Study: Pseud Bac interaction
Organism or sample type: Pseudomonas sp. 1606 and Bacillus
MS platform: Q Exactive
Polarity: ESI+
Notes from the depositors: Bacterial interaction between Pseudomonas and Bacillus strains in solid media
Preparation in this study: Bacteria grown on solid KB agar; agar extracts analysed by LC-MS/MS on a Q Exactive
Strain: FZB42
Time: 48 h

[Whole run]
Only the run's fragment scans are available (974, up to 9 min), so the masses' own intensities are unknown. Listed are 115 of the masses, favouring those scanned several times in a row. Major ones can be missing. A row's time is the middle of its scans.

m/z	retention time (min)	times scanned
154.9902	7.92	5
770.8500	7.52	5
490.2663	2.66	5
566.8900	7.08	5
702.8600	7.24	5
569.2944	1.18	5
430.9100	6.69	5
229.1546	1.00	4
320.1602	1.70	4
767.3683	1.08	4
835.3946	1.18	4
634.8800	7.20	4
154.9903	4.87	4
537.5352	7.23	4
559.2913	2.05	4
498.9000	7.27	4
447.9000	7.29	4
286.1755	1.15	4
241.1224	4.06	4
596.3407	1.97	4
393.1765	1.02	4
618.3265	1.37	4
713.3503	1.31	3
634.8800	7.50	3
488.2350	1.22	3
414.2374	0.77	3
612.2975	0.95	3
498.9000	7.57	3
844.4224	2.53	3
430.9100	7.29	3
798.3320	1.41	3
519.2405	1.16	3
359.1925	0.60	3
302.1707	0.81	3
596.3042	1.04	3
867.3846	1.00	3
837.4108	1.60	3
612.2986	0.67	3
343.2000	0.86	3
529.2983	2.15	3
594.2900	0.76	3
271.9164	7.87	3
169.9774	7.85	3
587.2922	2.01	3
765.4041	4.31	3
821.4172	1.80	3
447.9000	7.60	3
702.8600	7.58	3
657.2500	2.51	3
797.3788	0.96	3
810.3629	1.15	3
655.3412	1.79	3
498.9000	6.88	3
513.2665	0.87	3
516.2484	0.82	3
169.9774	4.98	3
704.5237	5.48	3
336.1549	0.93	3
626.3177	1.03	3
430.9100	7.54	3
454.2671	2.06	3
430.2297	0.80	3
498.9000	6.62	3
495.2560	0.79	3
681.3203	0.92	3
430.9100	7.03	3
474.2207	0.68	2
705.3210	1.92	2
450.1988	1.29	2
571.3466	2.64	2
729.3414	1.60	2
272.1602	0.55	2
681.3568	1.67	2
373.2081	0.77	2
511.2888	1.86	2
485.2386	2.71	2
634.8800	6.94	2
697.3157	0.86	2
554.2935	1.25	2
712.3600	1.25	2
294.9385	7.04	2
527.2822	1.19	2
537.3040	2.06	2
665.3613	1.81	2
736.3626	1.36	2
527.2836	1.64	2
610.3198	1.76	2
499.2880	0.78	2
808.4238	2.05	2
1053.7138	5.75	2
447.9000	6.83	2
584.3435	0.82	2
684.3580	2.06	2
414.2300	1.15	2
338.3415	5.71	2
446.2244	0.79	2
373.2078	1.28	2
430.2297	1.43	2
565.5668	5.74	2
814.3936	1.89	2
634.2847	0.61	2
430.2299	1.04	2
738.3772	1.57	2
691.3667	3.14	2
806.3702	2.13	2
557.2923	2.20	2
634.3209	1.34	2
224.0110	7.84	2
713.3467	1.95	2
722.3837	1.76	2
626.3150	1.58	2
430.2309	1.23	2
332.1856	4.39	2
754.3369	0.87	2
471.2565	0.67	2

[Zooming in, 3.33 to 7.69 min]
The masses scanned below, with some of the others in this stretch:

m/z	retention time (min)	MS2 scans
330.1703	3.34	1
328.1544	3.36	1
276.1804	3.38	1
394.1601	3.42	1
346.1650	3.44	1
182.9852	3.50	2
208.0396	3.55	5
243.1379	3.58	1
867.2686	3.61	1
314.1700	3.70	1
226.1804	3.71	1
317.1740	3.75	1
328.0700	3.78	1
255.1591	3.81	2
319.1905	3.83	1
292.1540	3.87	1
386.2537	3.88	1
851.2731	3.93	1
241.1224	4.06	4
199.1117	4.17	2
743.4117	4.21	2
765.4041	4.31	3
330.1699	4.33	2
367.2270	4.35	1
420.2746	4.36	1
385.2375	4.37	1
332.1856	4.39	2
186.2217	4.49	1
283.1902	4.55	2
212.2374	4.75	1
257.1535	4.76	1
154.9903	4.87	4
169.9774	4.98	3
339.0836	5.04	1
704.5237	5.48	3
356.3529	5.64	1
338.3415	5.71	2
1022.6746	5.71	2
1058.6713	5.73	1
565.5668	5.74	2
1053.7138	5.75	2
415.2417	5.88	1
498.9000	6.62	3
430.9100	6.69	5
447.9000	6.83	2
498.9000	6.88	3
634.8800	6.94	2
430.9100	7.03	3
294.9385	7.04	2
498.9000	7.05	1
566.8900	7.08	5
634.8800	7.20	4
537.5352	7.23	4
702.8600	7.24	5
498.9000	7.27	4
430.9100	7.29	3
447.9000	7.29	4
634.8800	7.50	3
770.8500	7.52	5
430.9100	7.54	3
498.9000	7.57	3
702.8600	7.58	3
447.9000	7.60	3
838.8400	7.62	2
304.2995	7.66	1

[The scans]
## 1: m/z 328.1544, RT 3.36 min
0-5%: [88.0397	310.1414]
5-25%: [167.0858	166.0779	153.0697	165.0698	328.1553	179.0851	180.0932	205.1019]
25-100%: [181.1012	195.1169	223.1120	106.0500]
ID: Ion formula C19H22NO4+; adduct and structure open.
Assigned peaks:
88.0397 C3H6NO2+
106.0500 C3H8NO3+
153.0697 C12H9+
165.0698 C13H9+
166.0779 C13H10+•
167.0858 C13H11+
179.0851 C14H11+
181.1012 C14H13+
195.1169 C15H15+
205.1019 C16H13+
223.1120 C16H15O+
328.1553 C19H22NO4+ precursor

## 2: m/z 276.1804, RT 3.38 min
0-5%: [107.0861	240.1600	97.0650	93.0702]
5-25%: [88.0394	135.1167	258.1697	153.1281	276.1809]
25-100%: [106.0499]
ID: C13H26NO5+; most likely C13H25NO5 as [M+H]+. No structure assigned. Likely class: Carboxylic acids and derivatives.
Chance of each structure for C13H25NO5 [M+H]+:
3-hydroxydecanoyl serine, CCCCCCCC(O)CC(=O)NC(CO)C(=O)O: 0.20
other: 0.80
Assigned peaks:
88.0394 C3H6NO2+
106.0499 C3H8NO3+
107.0861 C8H11+
135.1167 C10H15+
153.1281 C10H17O+
258.1697 C13H24NO4+ (H2O lost)
276.1809 C13H26NO5+ precursor

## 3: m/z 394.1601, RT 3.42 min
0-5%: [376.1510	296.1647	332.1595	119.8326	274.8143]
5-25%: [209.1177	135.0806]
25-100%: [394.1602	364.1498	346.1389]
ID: Precursor loses CH2O to 364.1498. By mass alone: 135.0806 C9H11O+. Formula candidates: C18H24N3O7+, score 0.30.

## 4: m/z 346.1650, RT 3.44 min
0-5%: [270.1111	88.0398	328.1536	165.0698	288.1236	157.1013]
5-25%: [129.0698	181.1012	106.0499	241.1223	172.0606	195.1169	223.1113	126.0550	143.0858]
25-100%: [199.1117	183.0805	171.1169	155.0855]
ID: Ion formula C19H24NO5+; adduct and structure open. Likely class: Carboxylic acids and derivatives.
Assigned peaks:
88.0398 C3H6NO2+
106.0499 C3H8NO3+
126.0550 C6H8NO2+
129.0698 C10H9+
143.0858 C11H11+
155.0855 C12H11+
171.1169 C13H15+
172.0606 C7H10NO4+
181.1012 C14H13+
183.0805 C13H11O+
195.1169 C15H15+
199.1117 C14H15O+
223.1113 C16H15O+
241.1223 C16H17O2+
328.1536 C19H22NO4+ (H2O lost)

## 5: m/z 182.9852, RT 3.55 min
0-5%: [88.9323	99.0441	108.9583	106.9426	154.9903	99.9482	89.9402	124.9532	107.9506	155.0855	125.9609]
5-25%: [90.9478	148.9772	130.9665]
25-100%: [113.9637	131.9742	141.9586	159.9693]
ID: Reads as inorganic or metal-containing ion.

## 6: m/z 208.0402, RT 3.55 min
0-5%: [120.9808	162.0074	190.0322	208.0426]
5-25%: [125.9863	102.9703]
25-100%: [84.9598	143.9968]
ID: Reads as calcium adduct ion (CaC7H10N3O2+).

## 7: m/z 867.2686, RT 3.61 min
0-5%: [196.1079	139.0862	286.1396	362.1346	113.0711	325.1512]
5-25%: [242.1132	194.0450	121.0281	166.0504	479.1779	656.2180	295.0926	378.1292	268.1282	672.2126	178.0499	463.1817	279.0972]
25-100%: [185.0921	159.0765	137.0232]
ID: Best ion formula, uncertain: C39H43N6O17+.
Chance of each structure for C39H42N6O17 [M+H]+:
CC1OC(=O)C(NC(=O)CNC(=O)c2cccc(O)c2O)C(C)OC(=O)C(NC(=O)CNC(=O)c2cccc(O)c2O)C(C)OC(=O)C1NC(=O)CNC(=O)c1ccccc1O (in silico): 0.06
CC=C(NC(=O)CNC(=O)c1cccc(O)c1O)C(=O)OC(C)C(NC(=O)CNC(=O)c1cccc(O)c1O)C(=O)OC(C)C(NC(=O)CNC(=O)c1ccccc1O)C(=O)O (in silico): 0.06
other: 0.88
Assigned peaks:
121.0281 C7H5O2+
137.0232 C7H5O3+
139.0862 C7H11N2O+
159.0765 C6H11N2O3+
166.0504 C8H8NO3+
178.0499 C9H8NO3+
185.0921 C8H13N2O3+
194.0450 C9H8NO4+
196.1079 C9H14N3O2+
242.1132 C10H16N3O4+
279.0972 C13H15N2O5+
286.1396 C12H20N3O5+
295.0926 C13H15N2O6+
362.1346 C17H20N3O6+

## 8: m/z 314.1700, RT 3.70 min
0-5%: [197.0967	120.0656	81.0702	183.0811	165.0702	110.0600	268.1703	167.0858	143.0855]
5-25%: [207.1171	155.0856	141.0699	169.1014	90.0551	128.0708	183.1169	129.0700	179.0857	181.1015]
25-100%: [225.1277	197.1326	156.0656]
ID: By mass alone: 169.1014 C13H13+, 156.0656 C7H10NO3+, 155.0856 C12H11+, 141.0699 C11H9+, 129.0700 C10H9+, 128.0708 C6H10NO2+, 90.0551 C3H8NO2+.

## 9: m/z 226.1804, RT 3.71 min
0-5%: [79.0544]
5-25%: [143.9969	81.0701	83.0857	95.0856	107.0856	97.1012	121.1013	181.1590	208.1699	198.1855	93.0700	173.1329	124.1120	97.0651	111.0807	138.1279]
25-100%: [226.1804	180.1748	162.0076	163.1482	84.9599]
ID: Best ion formula, uncertain: C13H24NO2+.
Assigned peaks:
79.0544 C6H7+
81.0701 C6H9+
83.0857 C6H11+
93.0700 C7H9+
95.0856 C7H11+
97.0651 C6H9O+
97.1012 C7H13+
107.0856 C8H11+
111.0807 C7H11O+
121.1013 C9H13+
124.1120 C8H14N+
138.1279 C9H16N+ (C4H8O2 lost)
163.1482 C12H19+ (CH5NO2 lost)
173.1329 C13H17+ (2 H2O + NH3 lost)
180.1748 C12H22N+ (CH2O2 lost)
181.1590 C12H21O+ (CH3NO lost)
198.1855 C12H24NO+ (CO lost)
208.1699 C13H22NO+ (H2O lost)
226.1804 C13H24NO2+ precursor

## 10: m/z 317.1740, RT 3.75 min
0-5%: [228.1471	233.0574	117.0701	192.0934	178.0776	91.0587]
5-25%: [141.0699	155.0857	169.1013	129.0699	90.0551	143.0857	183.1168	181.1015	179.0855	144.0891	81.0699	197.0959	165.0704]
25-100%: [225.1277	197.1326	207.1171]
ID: C19H25O4+; most likely C19H24O4 as [M+H]+. No structure assigned.
Chance of each structure for C19H24O4 [M+H]+:
COC(=O)C1c2ccccc2C2(C)CCCC(C)(C(=O)OC)C12: 0.08
dimethyl 2-butyl-3-phenylcyclopent-3-ene-1,1-dicarboxylate, CCCCC1C(c2ccccc2)=CCC1(C(=O)OC)C(=O)OC: 0.04
other: 0.88
Assigned peaks:
81.0699 C6H9+
129.0699 C10H9+
141.0699 C11H9+
143.0857 C11H11+
155.0857 C12H11+
165.0704 C13H9+
169.1013 C13H13+
181.1015 C14H13+
183.1168 C14H15+
197.0959 C14H13O+
197.1326 C15H17+
207.1171 C16H15+
225.1277 C16H17O+ (C3H8O3 lost)

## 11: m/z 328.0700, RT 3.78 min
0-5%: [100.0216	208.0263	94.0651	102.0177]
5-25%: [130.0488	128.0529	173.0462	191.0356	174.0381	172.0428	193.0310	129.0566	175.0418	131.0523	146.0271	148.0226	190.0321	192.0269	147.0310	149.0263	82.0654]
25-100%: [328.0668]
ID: By mass alone: 94.0651 C6H8N+, 82.0654 C5H8N+.

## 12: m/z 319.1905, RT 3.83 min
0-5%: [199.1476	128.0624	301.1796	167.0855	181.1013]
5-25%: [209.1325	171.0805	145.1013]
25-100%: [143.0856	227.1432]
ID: Ion formula C19H27O4+; adduct and structure open.
Assigned peaks:
143.0856 C11H11+
145.1013 C11H13+
171.0805 C12H11O+
209.1325 C16H17+
227.1432 C16H19O+ (C3H8O3 lost)

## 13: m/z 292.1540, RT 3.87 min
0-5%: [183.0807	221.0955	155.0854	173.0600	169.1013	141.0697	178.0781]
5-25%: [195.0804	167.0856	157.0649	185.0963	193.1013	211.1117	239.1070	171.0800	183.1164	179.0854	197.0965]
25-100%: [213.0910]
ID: Ion formula C16H22NO4+; adduct and structure open.
Assigned peaks:
155.0854 C12H11+
157.0649 C11H9O+
167.0856 C13H11+
169.1013 C13H13+
171.0800 C12H11O+
173.0600 C11H9O2+
179.0854 C14H11+
183.0807 C13H11O+
183.1164 C14H15+
185.0963 C13H13O+
193.1013 C15H13+
195.0804 C14H11O+
197.0965 C14H13O+
211.1117 C15H15O+
213.0910 C14H13O2+
221.0955 C16H13O+
239.1070 C16H15O2+ (2 H2O + NH3 lost)

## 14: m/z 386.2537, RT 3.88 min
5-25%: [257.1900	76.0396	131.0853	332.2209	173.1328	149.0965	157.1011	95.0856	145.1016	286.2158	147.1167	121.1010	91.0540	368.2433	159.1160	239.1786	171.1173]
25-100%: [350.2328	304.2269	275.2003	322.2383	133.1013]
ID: C20H36NO6+; most likely C20H35NO6 as [M+H]+. No structure assigned. Likely class: Carboxylic acids and derivatives.
Assigned peaks:
76.0396 C2H6NO2+
91.0540 C7H7+
95.0856 C7H11+
121.1010 C9H13+
131.0853 C10H11+
133.1013 C10H13+
145.1016 C11H13+
147.1167 C11H15+
149.0965 C10H13O+
157.1011 C12H13+
159.1160 C12H15+
171.1173 C13H15+
173.1328 C13H17+
239.1786 C18H23+
257.1900 C18H25O+
275.2003 C18H27O2+
286.2158 C19H28NO+
304.2269 C19H30NO2+
322.2383 C19H32NO3+ (CH2O2 + H2O lost)
332.2209 C20H30NO3+ (3 H2O lost)
350.2328 C20H32NO4+ (2 H2O lost)
368.2433 C20H34NO5+ (H2O lost)

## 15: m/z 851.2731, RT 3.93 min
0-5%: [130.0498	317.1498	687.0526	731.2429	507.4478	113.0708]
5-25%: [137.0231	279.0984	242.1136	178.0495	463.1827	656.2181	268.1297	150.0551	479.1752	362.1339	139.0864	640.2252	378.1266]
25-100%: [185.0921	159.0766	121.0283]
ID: C39H43N6O16+; most likely C39H42N6O16 as [M+H]+. No structure assigned. Likely class: Peptidomimetics.
Chance of each structure for C39H42N6O16 [M+H]+:
CC1OC(=O)C(NC(=O)CNC(=O)c2cccc(O)c2O)C(C)OC(=O)C(NC(=O)CNC(=O)c2ccccc2O)C(C)OC(=O)C1NC(=O)CNC(=O)c1ccccc1O (in silico): 0.11
Bacillibactin F, CC1OC(=O)C(NC(=O)CNC(=O)c2cccc(O)c2O)C(C)OC(=O)C(NC(=O)CNC(=O)c2cccc(O)c2O)C(C)OC(=O)C1NC(=O)CNC(=O)c1ccccc1: 0.08
other: 0.81
Assigned peaks:
121.0283 C7H5O2+
130.0498 C5H8NO3+
137.0231 C7H5O3+
139.0864 C7H11N2O+
150.0551 C8H8NO2+
159.0766 C6H11N2O3+
178.0495 C9H8NO3+
185.0921 C8H13N2O3+
242.1136 C10H16N3O4+
268.1297 C12H18N3O4+
362.1339 C17H20N3O6+

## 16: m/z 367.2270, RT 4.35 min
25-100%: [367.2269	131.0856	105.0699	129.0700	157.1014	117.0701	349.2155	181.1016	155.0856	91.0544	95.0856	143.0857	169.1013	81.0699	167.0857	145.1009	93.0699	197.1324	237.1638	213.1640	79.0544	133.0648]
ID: Ion formula C24H31O3+; adduct and structure open.
Assigned peaks:
79.0544 C6H7+
81.0699 C6H9+
91.0544 C7H7+
93.0699 C7H9+
95.0856 C7H11+
105.0699 C8H9+
117.0701 C9H9+
129.0700 C10H9+
131.0856 C10H11+
133.0648 C9H9O+
143.0857 C11H11+
145.1009 C11H13+
155.0856 C12H11+
157.1014 C12H13+
167.0857 C13H11+
169.1013 C13H13+
181.1016 C14H13+
197.1324 C15H17+
213.1640 C16H21+
237.1638 C18H21+
349.2155 C24H29O2+ (H2O lost)
367.2269 C24H31O3+ precursor

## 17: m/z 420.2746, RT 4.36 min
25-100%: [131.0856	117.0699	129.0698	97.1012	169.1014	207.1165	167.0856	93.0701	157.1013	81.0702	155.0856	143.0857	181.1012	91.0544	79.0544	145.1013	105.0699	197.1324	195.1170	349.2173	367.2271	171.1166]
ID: Ion formula C24H38NO5+; adduct and structure open.
Assigned peaks:
79.0544 C6H7+
81.0702 C6H9+
91.0544 C7H7+
93.0701 C7H9+
97.1012 C7H13+
105.0699 C8H9+
117.0699 C9H9+
129.0698 C10H9+
131.0856 C10H11+
143.0857 C11H11+
145.1013 C11H13+
155.0856 C12H11+
157.1013 C12H13+
167.0856 C13H11+
169.1014 C13H13+
171.1166 C13H15+
181.1012 C14H13+
195.1170 C15H15+
197.1324 C15H17+
207.1165 C16H15+
349.2173 C24H29O2+
367.2271 C24H31O3+ (2 H2O + NH3 lost)

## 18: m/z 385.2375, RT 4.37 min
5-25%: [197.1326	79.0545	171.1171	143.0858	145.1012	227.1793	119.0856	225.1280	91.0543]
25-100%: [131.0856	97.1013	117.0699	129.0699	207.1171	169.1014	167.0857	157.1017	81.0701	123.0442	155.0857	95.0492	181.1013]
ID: Ion formula C24H33O4+; adduct and structure open.
Assigned peaks:
79.0545 C6H7+
81.0701 C6H9+
91.0543 C7H7+
95.0492 C6H7O+
97.1013 C7H13+
117.0699 C9H9+
119.0856 C9H11+
123.0442 C7H7O2+
129.0699 C10H9+
131.0856 C10H11+
143.0858 C11H11+
145.1012 C11H13+
155.0857 C12H11+
157.1017 C12H13+
167.0857 C13H11+
169.1014 C13H13+
171.1171 C13H15+
181.1013 C14H13+
197.1326 C15H17+
207.1171 C16H15+
225.1280 C16H17O+
227.1793 C17H23+

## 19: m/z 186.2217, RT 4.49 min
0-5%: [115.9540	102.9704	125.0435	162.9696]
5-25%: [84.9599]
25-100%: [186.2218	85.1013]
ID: Ion formula C12H28N+; adduct and structure open. Likely class: Organonitrogen compounds.
Assigned peaks:
85.1013 C6H13+
186.2218 C12H28N+ precursor

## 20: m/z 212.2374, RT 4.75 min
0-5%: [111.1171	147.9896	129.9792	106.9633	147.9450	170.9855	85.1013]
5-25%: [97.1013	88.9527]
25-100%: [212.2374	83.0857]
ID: Ion formula C14H30N+; adduct and structure open.
Assigned peaks:
83.0857 C6H11+
97.1013 C7H13+
111.1171 C8H15+
212.2374 C14H30N+ precursor

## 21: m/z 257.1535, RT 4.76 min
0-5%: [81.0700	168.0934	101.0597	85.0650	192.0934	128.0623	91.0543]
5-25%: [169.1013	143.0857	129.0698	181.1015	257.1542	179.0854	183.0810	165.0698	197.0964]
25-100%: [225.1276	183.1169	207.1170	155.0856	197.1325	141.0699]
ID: Ion formula C17H21O2+; adduct and structure open.
Assigned peaks:
129.0698 C10H9+
141.0699 C11H9+
143.0857 C11H11+
155.0856 C12H11+
169.1013 C13H13+ (C4H8O2 lost)
179.0854 C14H11+
181.1015 C14H13+ (C3H8O2 lost)
183.0810 C13H11O+ (C4H10O lost)
183.1169 C14H15+ (C3H6O2 lost)
197.0964 C14H13O+ (C3H8O lost)
197.1325 C15H17+ (C2H4O2 lost)
207.1170 C16H15+
225.1276 C16H17O+ (CH4O lost)
257.1542 C17H21O2+ precursor

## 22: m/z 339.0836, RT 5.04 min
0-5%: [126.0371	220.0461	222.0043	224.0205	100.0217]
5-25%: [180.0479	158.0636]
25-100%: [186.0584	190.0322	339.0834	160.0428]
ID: Tentative: Pyochelin Methyl Ester (C15H18N2O3S2, [M+H]+), COC(=O)C1CSC(C2CSC(c3ccccc3O)=N2)N1C, or a close isomer.
Assigned peaks:
100.0217 C4H6NS+
126.0371 C6H8NS+
158.0636 C7H12NOS+
160.0428 C6H10NO2S+
180.0479 C9H10NOS+
186.0584 C8H12NO2S+
190.0322 C10H8NOS+
222.0043 C10H8NOS2+
339.0834 C15H19N2O3S2+ precursor

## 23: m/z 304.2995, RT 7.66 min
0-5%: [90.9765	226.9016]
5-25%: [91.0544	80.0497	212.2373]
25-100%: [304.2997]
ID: Ion formula C21H38N+; adduct and structure open. Likely class: Benzene and substituted derivatives.
Assigned peaks:
80.0497 C5H6N+
91.0544 C7H7+
212.2373 C14H30N+ (C7H8 lost)
304.2997 C21H38N+ precursor

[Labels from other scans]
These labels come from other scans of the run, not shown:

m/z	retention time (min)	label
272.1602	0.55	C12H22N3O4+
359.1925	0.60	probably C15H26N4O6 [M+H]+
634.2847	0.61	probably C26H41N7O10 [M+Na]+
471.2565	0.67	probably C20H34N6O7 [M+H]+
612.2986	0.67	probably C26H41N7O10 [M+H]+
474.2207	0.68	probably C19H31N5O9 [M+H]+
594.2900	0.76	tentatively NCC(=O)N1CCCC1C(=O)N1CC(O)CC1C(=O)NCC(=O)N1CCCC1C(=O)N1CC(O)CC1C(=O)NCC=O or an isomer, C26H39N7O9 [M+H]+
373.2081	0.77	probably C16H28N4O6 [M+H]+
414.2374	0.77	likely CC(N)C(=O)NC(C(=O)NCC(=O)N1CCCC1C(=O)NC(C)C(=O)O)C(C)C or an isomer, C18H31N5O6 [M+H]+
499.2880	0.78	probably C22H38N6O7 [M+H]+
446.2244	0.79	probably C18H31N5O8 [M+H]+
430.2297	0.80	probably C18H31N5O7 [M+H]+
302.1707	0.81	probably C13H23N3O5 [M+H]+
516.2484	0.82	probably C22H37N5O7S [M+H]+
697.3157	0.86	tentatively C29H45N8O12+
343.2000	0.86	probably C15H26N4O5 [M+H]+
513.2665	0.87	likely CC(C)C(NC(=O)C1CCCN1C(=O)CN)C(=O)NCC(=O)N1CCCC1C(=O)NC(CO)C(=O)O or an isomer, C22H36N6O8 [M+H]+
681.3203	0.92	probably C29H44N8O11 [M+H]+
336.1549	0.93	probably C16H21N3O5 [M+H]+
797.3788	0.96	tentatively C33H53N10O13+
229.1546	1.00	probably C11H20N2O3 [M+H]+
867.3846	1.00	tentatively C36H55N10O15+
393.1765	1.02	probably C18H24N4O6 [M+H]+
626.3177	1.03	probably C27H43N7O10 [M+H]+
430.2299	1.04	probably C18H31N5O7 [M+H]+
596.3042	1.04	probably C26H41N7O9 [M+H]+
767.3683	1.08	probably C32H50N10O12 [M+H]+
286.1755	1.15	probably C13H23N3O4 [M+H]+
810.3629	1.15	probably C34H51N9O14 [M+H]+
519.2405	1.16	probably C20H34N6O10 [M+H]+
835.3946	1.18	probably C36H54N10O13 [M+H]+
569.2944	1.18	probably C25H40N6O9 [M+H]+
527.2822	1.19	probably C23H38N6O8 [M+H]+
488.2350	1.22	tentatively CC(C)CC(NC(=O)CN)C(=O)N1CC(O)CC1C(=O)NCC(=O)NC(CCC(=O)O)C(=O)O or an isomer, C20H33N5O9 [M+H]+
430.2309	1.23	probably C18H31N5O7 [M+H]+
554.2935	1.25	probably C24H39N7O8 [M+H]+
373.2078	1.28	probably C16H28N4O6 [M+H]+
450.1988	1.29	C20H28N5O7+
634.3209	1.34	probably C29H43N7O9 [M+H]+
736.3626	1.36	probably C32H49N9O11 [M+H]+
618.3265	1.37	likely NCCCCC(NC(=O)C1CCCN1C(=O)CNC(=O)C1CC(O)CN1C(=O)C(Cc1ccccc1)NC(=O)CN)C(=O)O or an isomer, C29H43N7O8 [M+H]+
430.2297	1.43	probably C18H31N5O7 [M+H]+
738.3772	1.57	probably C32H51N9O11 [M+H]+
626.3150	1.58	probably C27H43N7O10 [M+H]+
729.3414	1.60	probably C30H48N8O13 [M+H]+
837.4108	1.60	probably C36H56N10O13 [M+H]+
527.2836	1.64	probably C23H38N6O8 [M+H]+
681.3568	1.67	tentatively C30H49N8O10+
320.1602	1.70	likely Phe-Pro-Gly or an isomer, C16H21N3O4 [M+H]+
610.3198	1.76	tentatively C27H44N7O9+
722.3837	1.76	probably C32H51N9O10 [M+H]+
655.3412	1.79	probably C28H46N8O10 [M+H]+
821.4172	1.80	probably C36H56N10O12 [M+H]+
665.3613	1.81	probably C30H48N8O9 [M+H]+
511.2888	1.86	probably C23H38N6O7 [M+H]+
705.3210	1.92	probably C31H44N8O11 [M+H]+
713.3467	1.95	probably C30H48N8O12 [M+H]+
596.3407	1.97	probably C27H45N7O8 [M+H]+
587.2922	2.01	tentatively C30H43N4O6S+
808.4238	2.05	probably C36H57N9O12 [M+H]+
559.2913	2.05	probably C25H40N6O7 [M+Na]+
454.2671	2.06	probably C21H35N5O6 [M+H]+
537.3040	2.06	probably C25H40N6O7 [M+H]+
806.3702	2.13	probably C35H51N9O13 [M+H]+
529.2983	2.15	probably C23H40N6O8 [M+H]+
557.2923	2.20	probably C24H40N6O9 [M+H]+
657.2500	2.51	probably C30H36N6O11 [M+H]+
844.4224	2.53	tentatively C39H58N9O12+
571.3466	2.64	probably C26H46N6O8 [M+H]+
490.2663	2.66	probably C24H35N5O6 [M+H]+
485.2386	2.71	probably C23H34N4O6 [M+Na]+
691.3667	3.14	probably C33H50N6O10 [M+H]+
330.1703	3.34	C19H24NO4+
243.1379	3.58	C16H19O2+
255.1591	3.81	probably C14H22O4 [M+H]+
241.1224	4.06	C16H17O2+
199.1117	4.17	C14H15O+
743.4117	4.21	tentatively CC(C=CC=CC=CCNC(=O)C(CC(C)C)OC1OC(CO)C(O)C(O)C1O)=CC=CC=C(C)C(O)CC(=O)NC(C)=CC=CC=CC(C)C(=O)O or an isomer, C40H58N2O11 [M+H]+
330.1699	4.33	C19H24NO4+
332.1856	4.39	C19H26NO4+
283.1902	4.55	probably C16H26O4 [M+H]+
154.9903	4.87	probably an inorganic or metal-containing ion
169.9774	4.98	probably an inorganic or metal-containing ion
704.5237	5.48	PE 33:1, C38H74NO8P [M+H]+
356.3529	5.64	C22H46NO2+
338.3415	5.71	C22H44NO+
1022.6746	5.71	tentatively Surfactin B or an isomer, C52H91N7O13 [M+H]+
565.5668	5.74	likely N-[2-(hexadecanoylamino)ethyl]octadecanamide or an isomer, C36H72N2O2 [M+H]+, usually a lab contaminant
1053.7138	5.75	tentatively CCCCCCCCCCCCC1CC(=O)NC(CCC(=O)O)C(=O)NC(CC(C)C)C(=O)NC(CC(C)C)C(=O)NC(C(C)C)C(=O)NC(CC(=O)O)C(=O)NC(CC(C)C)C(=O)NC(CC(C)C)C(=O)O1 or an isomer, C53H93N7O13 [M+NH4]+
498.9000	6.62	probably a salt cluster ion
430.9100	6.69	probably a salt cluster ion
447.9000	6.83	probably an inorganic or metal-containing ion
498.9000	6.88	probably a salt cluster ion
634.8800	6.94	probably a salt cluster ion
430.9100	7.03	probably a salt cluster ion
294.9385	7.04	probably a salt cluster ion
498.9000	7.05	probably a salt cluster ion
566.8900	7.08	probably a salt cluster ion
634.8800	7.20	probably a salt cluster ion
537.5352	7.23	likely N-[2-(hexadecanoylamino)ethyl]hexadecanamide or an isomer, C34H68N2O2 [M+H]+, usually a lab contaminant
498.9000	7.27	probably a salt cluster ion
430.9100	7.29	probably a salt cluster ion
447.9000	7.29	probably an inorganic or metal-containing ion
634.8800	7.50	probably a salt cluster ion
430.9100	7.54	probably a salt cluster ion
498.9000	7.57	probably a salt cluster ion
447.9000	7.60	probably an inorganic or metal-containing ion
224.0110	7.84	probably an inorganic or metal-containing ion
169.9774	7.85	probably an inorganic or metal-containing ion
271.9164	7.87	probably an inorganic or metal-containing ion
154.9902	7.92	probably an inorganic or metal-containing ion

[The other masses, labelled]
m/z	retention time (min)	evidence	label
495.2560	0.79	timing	probably [M+H-H2O]+ of the molecule that gives 513.2665 (C22H36N6O8)
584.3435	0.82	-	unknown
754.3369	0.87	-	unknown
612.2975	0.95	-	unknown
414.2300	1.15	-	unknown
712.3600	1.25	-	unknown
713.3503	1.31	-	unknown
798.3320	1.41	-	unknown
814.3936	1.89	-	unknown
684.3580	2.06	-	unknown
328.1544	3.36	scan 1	C19H22NO4+
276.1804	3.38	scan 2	probably C13H25NO5 [M+H]+
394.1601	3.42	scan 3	unknown
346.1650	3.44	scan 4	C19H24NO5+
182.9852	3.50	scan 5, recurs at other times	probably an inorganic or metal-containing ion (perhaps background, or a peak's tail)
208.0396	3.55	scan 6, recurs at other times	probably a calcium adduct ion (perhaps background, or a peak's tail)
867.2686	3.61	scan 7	tentatively C39H43N6O17+
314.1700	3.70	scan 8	unknown
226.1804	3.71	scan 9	tentatively C13H24NO2+
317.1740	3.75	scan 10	probably C19H24O4 [M+H]+
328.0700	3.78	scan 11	unknown
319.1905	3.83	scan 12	C19H27O4+
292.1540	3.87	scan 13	C16H22NO4+
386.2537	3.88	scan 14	probably C20H35NO6 [M+H]+
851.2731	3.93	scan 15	probably C39H42N6O16 [M+H]+
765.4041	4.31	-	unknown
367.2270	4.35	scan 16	C24H31O3+
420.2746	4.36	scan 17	C24H38NO5+
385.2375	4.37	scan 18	C24H33O4+
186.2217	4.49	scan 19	C12H28N+
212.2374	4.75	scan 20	C14H30N+
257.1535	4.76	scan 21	C17H21O2+
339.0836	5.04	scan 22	tentatively Pyochelin Methyl Ester or an isomer, C15H18N2O3S2 [M+H]+
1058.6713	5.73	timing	probably [M+Na]+ of the molecule that gives 1053.7138 (C53H93N7O13)
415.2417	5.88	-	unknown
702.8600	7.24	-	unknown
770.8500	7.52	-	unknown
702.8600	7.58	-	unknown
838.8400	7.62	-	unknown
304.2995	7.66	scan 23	C21H38N+

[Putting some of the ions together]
- At 0.87 min, 2 masses probably come from one molecule, likely CC(C)C(NC(=O)C1CCCN1C(=O)CN)C(=O)NCC(=O)N1CCCC1C(=O)NC(CO)C(=O)O or an isomer (C22H36N6O8): 513.2665 [M+H]+ and 495.2560 [M+H-H2O]+.
- At 5.75 min, 2 masses probably come from one molecule, tentatively CCCCCCCCCCCCC1CC(=O)NC(CCC(=O)O)C(=O)NC(CC(C)C)C(=O)NC(CC(C)C)C(=O)NC(C(C)C)C(=O)NC(CC(=O)O)C(=O)NC(CC(C)C)C(=O)NC(CC(C)C)C(=O)O1 or an isomer (C53H93N7O13): 1053.7138 [M+NH4]+ and 1058.6713 [M+Na]+.